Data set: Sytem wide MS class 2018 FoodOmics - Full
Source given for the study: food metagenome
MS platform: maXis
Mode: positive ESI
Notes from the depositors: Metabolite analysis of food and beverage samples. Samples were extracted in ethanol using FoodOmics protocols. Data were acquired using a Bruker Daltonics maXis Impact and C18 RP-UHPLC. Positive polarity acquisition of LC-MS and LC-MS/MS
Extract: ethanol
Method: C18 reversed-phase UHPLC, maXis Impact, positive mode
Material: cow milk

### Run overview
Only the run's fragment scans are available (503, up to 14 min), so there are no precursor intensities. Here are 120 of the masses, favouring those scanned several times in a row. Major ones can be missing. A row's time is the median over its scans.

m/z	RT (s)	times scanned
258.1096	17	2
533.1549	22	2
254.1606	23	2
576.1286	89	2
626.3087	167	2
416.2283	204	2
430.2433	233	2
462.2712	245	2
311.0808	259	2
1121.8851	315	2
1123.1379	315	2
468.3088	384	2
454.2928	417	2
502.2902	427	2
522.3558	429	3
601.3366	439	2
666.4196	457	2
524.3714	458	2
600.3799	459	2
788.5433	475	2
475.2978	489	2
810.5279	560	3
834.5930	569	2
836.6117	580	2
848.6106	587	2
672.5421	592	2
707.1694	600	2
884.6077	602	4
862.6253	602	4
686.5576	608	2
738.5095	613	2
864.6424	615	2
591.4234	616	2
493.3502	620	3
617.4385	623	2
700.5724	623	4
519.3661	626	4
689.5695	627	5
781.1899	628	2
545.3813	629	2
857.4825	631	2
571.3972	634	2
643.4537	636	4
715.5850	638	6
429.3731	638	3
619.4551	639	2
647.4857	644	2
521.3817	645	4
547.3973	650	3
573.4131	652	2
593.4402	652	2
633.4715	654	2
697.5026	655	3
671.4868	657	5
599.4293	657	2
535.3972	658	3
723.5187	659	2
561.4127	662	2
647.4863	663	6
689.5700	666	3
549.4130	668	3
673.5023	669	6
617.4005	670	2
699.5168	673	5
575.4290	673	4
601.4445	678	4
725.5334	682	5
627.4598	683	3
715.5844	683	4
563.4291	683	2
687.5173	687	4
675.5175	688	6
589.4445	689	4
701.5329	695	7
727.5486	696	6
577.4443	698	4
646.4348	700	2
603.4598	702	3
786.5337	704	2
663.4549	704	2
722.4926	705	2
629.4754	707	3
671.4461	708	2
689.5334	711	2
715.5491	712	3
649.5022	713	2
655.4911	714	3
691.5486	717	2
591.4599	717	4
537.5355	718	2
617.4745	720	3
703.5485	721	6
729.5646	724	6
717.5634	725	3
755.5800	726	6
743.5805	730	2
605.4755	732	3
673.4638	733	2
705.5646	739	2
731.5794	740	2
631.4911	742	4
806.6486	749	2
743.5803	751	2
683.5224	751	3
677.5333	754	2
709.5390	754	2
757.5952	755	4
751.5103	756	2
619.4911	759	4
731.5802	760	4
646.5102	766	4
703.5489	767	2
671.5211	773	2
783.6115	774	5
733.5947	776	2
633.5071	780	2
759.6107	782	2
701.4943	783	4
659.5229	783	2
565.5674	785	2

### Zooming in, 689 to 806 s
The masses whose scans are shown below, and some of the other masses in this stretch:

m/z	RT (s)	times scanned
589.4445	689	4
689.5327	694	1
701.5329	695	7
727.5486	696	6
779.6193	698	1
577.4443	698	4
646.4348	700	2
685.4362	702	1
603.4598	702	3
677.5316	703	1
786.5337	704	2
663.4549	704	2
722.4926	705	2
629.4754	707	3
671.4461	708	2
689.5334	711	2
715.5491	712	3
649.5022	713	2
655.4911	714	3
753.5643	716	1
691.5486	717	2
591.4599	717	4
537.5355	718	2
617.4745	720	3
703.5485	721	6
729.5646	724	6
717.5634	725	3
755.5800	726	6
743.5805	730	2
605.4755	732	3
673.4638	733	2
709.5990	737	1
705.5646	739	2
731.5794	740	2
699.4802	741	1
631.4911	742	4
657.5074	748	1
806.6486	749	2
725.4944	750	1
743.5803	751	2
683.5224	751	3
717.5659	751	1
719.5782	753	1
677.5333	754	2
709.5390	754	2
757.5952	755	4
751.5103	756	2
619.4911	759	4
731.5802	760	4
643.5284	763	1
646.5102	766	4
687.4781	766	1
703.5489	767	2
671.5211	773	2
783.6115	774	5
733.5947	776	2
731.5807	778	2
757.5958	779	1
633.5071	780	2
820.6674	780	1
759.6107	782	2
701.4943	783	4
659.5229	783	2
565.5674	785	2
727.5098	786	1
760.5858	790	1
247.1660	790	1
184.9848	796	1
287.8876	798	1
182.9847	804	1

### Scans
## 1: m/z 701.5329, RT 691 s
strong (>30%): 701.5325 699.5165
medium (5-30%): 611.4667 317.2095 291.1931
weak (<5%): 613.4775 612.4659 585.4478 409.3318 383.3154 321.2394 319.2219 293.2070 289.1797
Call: Best ion formula, uncertain: C41H74NaO7+. A better scan would help confirm this.

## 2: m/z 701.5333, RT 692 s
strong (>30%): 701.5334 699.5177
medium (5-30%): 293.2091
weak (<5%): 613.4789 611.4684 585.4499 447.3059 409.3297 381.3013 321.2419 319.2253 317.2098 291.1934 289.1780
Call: Best ion formula, uncertain: C41H74NaO7+. A better scan would help confirm this.

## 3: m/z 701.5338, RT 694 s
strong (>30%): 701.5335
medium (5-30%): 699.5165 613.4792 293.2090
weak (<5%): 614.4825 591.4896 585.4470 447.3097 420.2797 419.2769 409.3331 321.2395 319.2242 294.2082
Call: Best ion formula, uncertain: C41H74NaO7+. Likely class: Glycerolipids.
Assigned peaks:
- 293.2090 = C16H30NaO3+
- 319.2242 = C18H32NaO3+
- 321.2395 = C18H34NaO3+
- 447.3097 = C27H43O5+
- 585.4470 = C35H62NaO5+
- 701.5335 = C41H74NaO7+ (precursor)

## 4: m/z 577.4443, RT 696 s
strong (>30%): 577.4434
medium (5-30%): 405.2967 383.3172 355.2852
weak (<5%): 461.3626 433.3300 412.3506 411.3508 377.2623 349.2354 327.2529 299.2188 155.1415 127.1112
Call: The ion is C33H62NaO6+.

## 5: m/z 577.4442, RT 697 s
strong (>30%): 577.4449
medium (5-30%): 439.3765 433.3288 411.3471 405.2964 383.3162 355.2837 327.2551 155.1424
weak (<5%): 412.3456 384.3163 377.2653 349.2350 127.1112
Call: Best ion formula, uncertain: C33H62NaO6+.
Assigned peaks:
- 127.1112 = C8H15O+
- 155.1424 = C10H19O+
- 349.2350 = C19H34NaO4+
- 355.2837 = C21H39O4+
- 377.2653 = C21H38NaO4+
- 383.3162 = C23H43O4+
- 405.2964 = C23H42NaO4+
- 411.3471 = C25H47O4+
- 433.3288 = C25H46NaO4+
- 577.4449 = C33H62NaO6+ (precursor)

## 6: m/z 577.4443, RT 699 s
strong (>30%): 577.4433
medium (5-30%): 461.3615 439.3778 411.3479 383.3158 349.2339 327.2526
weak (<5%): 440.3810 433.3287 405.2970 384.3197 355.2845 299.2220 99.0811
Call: Best ion formula, uncertain: C33H62NaO6+.
Assigned peaks:
- 99.0811 = C6H11O+
- 299.2220 = C17H31O4+
- 327.2526 = C19H35O4+
- 349.2339 = C19H34NaO4+
- 355.2845 = C21H39O4+
- 383.3158 = C23H43O4+
- 405.2970 = C23H42NaO4+
- 411.3479 = C25H47O4+
- 433.3287 = C25H46NaO4+
- 439.3778 = C27H51O4+
- 461.3615 = C27H50NaO4+
- 577.4433 = C33H62NaO6+ (precursor)

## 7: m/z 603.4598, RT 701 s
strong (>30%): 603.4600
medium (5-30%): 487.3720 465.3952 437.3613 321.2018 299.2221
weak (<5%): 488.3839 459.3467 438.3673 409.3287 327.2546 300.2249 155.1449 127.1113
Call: Best ion formula, uncertain: C35H64NaO6+.
Assigned peaks:
- 127.1113 = C8H15O+
- 299.2221 = C17H31O4+
- 321.2018 = C17H30NaO4+
- 465.3952 = C29H53O4+
- 603.4600 = C35H64NaO6+ (precursor)

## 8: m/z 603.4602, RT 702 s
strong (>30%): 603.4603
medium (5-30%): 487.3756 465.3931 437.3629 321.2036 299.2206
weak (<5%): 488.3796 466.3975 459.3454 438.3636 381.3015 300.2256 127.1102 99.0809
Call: Best ion formula, uncertain: C35H64NaO6+.
Assigned peaks:
- 99.0809 = C6H11O+
- 299.2206 = C17H31O4+
- 321.2036 = C17H30NaO4+
- 437.3629 = C27H49O4+
- 459.3454 = C27H48NaO4+
- 487.3756 = C29H52NaO4+
- 603.4603 = C35H64NaO6+ (precursor)

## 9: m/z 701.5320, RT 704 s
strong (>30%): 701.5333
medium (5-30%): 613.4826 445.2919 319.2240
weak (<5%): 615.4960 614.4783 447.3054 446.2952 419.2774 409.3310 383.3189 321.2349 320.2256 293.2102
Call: Best ion formula, uncertain: C41H74NaO7+.
Assigned peaks:
- 293.2102 = C18H29O3+
- 319.2240 = C18H32NaO3+
- 409.3310 = C25H45O4+
- 445.2919 = C25H42NaO5+
- 447.3054 = C25H44NaO5+
- 613.4826 = C39H65O5+
- 701.5333 = C41H74NaO7+ (precursor)

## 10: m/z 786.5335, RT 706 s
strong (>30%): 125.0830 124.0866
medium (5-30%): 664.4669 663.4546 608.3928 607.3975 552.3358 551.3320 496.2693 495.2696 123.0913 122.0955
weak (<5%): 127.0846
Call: Fragments with one fitting formula: 124.0866 C6H10N3+, 123.0913 C7H11N2+, 122.0955 C8H12N+.

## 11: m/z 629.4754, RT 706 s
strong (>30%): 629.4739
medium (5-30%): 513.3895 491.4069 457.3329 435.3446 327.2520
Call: Best ion formula, uncertain: C37H66NaO6+.
Assigned peaks:
- 327.2520 = C19H35O4+
- 513.3895 = C31H54NaO4+
- 629.4739 = C37H66NaO6+ (precursor)

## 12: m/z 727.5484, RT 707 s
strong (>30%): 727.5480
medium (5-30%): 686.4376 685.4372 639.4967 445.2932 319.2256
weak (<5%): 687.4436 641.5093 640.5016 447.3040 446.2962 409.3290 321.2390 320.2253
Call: Best ion formula, uncertain: C43H76NaO7+.

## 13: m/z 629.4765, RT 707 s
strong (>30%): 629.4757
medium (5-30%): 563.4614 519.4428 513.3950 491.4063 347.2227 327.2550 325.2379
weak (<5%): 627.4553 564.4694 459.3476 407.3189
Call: Best ion formula, uncertain: C37H66NaO6+.
Assigned peaks:
- 325.2379 = C19H33O4+
- 347.2227 = C21H31O4+
- 459.3476 = C29H47O4+
- 563.4614 = C33H64NaO5+
- 629.4757 = C37H66NaO6+ (precursor)

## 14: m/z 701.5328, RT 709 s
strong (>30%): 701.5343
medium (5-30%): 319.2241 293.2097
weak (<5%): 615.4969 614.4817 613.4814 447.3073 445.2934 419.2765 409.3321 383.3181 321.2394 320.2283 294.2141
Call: Best ion formula, uncertain: C41H74NaO7+.
Assigned peaks:
- 319.2241 = C18H32NaO3+
- 321.2394 = C18H34NaO3+
- 409.3321 = C25H45O4+
- 445.2934 = C25H42NaO5+
- 701.5343 = C41H74NaO7+ (precursor)

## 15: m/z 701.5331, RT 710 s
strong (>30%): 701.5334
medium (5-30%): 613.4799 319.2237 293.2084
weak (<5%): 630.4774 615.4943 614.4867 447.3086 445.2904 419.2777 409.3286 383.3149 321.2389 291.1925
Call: Best ion formula, uncertain: C41H74NaO7+.
Assigned peaks:
- 291.1925 = C16H28NaO3+
- 293.2084 = C16H30NaO3+
- 319.2237 = C18H32NaO3+
- 321.2389 = C18H34NaO3+
- 383.3149 = C23H43O4+
- 445.2904 = C25H42NaO5+
- 701.5334 = C41H74NaO7+ (precursor)

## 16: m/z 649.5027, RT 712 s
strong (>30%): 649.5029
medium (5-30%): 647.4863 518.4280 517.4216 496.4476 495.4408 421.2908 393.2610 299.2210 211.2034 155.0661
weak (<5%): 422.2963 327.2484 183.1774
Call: Best ion formula, uncertain: C37H70NaO7+.
Assigned peaks:
- 299.2210 = C17H31O4+
- 327.2484 = C17H36NaO4+
- 393.2610 = C21H38NaO5+
- 421.2908 = C23H42NaO5+
- 495.4408 = C31H59O4+
- 517.4216 = C31H58NaO4+
- 649.5029 = C37H70NaO7+ (precursor)

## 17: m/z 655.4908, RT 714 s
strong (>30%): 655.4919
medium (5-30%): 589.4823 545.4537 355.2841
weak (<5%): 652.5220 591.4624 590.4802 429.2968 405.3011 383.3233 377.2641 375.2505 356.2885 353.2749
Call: C39H68NaO6+; most likely C39H68O6 as [M+Na]+. No structure assigned. Likely class: Glycerolipids.
Assigned peaks:
- 355.2841 = C21H39O4+
- 377.2641 = C21H38NaO4+
- 405.3011 = C25H41O4+
- 591.4624 = C36H63O6+
- 655.4919 = C39H68NaO6+ (precursor)

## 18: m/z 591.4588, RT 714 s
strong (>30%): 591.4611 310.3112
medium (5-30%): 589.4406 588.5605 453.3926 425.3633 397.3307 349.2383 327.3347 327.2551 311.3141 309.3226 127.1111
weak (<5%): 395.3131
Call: Best ion formula, uncertain: C34H64NaO6+. A better scan would help confirm this.

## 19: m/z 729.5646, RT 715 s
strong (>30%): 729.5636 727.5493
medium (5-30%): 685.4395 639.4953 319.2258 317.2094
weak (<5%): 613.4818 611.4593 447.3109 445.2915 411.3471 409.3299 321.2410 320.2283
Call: Best ion formula, uncertain: C43H78NaO7+. A better scan would help confirm this.

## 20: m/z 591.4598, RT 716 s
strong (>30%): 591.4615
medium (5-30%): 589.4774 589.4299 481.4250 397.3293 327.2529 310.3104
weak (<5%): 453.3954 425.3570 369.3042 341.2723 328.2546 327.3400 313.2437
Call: Best ion formula, uncertain: C34H64NaO6+. A better scan would help confirm this.

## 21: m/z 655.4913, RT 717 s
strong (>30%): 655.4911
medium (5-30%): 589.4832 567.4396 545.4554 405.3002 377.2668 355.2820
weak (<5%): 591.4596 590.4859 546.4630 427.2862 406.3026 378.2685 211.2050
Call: C39H68NaO6+; most likely C39H68O6 as [M+Na]+. No structure assigned. Likely class: Glycerolipids.
Assigned peaks:
- 211.2050 = C14H27O+
- 405.3002 = C25H41O4+
- 589.4832 = C37H65O5+
- 655.4911 = C39H68NaO6+ (precursor)

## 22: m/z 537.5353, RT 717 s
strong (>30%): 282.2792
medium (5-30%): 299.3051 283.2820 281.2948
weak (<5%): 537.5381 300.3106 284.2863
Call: [M+H]+ of C34H68N2O2; a weak lead is N-[2-(hexadecanoylamino)ethyl]hexadecanamide, CCCCCCCCCCCCCCCC(=O)NCCNC(=O)CCCCCCCCCCCCCCC or something close to it. Likely class: Fatty Acyls.
Assigned peaks:
- 281.2948 = C18H37N2+
- 282.2792 = C18H36NO+
- 299.3051 = C18H39N2O+
- 537.5381 = C34H69N2O2+ (precursor)

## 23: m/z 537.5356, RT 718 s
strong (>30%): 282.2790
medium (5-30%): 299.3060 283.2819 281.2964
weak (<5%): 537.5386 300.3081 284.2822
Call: [M+H]+ of C34H68N2O2; a weak lead is N-[2-(hexadecanoylamino)ethyl]hexadecanamide, CCCCCCCCCCCCCCCC(=O)NCCNC(=O)CCCCCCCCCCCCCCC or something close to it. Likely class: Fatty Acyls.
Assigned peaks:
- 282.2790 = C18H36NO+
- 299.3060 = C18H39N2O+
- 537.5386 = C34H69N2O2+ (precursor)

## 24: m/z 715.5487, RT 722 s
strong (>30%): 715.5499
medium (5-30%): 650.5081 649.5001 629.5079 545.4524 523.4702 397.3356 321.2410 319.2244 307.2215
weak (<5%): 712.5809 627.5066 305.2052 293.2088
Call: Best ion formula, uncertain: C43H72N4NaO3+. A better scan would help confirm this.
Assigned peaks:
- 293.2088 = C16H30NaO3+
- 319.2244 = C18H32NaO3+
- 545.4524 = C34H58N4Na+
- 649.5001 = C38H66N4NaO3+
- 650.5081 = C38H67N4NaO3+•
- 715.5499 = C43H72N4NaO3+ (precursor)

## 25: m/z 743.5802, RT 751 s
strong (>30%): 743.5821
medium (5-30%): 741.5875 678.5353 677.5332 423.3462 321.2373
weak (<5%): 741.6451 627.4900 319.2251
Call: Formula candidates: C41H79N2O9+ 0.11.

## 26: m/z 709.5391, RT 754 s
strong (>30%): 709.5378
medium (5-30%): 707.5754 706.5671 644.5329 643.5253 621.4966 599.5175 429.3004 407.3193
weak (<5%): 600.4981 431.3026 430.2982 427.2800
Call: Best ion formula, uncertain: C43H74NaO6+.

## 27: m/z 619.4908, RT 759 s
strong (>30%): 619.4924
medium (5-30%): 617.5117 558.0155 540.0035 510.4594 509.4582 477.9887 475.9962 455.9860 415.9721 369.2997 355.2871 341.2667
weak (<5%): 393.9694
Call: The ion is C36H68NaO6+.

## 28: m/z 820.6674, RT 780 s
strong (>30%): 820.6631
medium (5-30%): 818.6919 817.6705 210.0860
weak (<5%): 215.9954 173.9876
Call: Best ion formula, uncertain: C49H90NO8+. A better scan would help confirm this.

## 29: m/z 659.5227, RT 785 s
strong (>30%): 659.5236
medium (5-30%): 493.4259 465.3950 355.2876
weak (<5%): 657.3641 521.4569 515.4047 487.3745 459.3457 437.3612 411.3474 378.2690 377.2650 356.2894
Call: The ion is C39H72NaO6+. Likely class: Glycerolipids.
Assigned peaks:
- 377.2650 = C21H38NaO4+
- 411.3474 = C25H47O4+
- 459.3457 = C27H48NaO4+
- 465.3950 = C29H53O4+
- 487.3745 = C29H52NaO4+
- 493.4259 = C31H57O4+
- 515.4047 = C31H56NaO4+
- 521.4569 = C33H61O4+
- 659.5236 = C39H72NaO6+ (precursor)

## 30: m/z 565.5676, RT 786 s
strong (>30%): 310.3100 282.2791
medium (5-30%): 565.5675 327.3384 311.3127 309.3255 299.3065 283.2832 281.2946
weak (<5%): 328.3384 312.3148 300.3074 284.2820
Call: [M+H]+ of C36H72N2O2; probably N-[2-(hexadecanoylamino)ethyl]octadecanamide, CCCCCCCCCCCCCCCCCC(=O)NCCNC(=O)CCCCCCCCCCCCCCC or a near isomer.
Assigned peaks:
- 281.2946 = C18H37N2+
- 282.2791 = C18H36NO+
- 299.3065 = C18H39N2O+
- 309.3255 = C20H41N2+
- 310.3100 = C20H40NO+
- 565.5675 = C36H73N2O2+ (precursor)

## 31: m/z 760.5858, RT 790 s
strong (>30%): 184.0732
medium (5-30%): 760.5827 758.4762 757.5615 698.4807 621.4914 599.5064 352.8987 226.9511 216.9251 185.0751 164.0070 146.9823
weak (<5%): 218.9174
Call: Probably PC 34:1, C42H82NO8P, as [M+H]+.
Assigned peaks:
- 184.0732 = C5H15NO4P+
- 760.5827 = C42H83NO8P+ (precursor)

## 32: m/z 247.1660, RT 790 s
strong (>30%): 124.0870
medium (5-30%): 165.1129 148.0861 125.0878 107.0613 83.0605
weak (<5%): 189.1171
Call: Best ion formula, uncertain: C12H19N6+.
Assigned peaks:
- 83.0605 = C4H7N2+
- 124.0870 = C6H10N3+
- 148.0861 = C8H10N3+
- 165.1129 = C8H13N4+

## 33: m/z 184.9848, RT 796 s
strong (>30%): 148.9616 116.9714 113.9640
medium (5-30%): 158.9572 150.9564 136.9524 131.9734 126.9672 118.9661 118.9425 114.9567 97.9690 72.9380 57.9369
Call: Reads as inorganic or metal-containing ion.

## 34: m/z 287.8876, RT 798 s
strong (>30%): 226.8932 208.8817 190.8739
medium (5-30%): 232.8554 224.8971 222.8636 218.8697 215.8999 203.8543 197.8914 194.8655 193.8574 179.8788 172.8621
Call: Reads as inorganic or metal-containing ion.

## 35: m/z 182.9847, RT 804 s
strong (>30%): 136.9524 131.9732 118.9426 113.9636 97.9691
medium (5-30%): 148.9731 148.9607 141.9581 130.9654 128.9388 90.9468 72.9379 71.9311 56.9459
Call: Reads as inorganic or metal-containing ion.

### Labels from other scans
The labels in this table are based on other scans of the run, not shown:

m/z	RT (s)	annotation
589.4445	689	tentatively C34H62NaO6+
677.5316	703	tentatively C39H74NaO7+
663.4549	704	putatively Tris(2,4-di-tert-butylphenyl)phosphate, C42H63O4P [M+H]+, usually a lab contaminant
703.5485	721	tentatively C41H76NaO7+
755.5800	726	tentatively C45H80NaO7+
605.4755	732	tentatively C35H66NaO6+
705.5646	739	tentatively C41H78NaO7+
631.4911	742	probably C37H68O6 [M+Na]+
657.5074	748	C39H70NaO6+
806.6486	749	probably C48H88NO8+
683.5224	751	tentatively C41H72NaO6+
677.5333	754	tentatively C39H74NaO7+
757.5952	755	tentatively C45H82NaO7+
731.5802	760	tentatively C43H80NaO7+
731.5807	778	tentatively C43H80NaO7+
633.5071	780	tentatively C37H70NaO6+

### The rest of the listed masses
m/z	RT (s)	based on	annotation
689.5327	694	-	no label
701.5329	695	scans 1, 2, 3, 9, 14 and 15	tentatively C41H74NaO7+
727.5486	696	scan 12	tentatively C43H76NaO7+
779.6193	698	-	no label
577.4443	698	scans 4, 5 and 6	probably C33H62NaO6+
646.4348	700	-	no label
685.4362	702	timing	probably [M+Na]+ of the molecule that gives 663.4549 (putatively Tris(2,4-di-tert-butylphenyl)phosphate), usually a lab contaminant
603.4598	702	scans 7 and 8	tentatively C35H64NaO6+
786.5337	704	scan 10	no label
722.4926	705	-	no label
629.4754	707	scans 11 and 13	tentatively C37H66NaO6+
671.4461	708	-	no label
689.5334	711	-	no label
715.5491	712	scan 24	tentatively C43H72N4NaO3+
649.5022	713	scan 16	tentatively C37H70NaO7+
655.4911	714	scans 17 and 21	probably C39H68O6 [M+Na]+
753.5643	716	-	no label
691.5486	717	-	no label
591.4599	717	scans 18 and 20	tentatively C34H64NaO6+
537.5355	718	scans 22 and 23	tentatively N-[2-(hexadecanoylamino)ethyl]hexadecanamide or an isomer, C34H68N2O2 [M+H]+, usually a lab contaminant
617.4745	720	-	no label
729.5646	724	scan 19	tentatively C43H78NaO7+
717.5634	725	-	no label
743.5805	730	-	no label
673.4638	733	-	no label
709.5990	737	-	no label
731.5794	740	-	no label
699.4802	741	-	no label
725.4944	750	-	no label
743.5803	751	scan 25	no label
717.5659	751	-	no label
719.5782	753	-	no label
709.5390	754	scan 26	tentatively C43H74NaO6+
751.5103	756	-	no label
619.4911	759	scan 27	probably C36H68NaO6+
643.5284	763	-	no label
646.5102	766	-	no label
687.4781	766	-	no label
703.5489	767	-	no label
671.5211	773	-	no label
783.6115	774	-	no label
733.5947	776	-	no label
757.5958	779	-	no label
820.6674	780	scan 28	tentatively C49H90NO8+
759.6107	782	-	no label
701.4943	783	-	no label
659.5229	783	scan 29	C39H72NaO6+
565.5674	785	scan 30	likely N-[2-(hexadecanoylamino)ethyl]octadecanamide or an isomer, C36H72N2O2 [M+H]+, usually a lab contaminant
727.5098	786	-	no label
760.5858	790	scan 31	likely PC 34:1, C42H82NO8P [M+H]+
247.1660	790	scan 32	tentatively C12H19N6+
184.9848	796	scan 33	probably an inorganic or metal-containing ion
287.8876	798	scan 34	probably an inorganic or metal-containing ion
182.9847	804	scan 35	probably an inorganic or metal-containing ion

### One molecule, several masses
- At 704 s, 2 masses probably come from one molecule, putatively Tris(2,4-di-tert-butylphenyl)phosphate (C42H63O4P), usually a lab contaminant: 663.4549 [M+H]+ and 685.4362 [M+Na]+.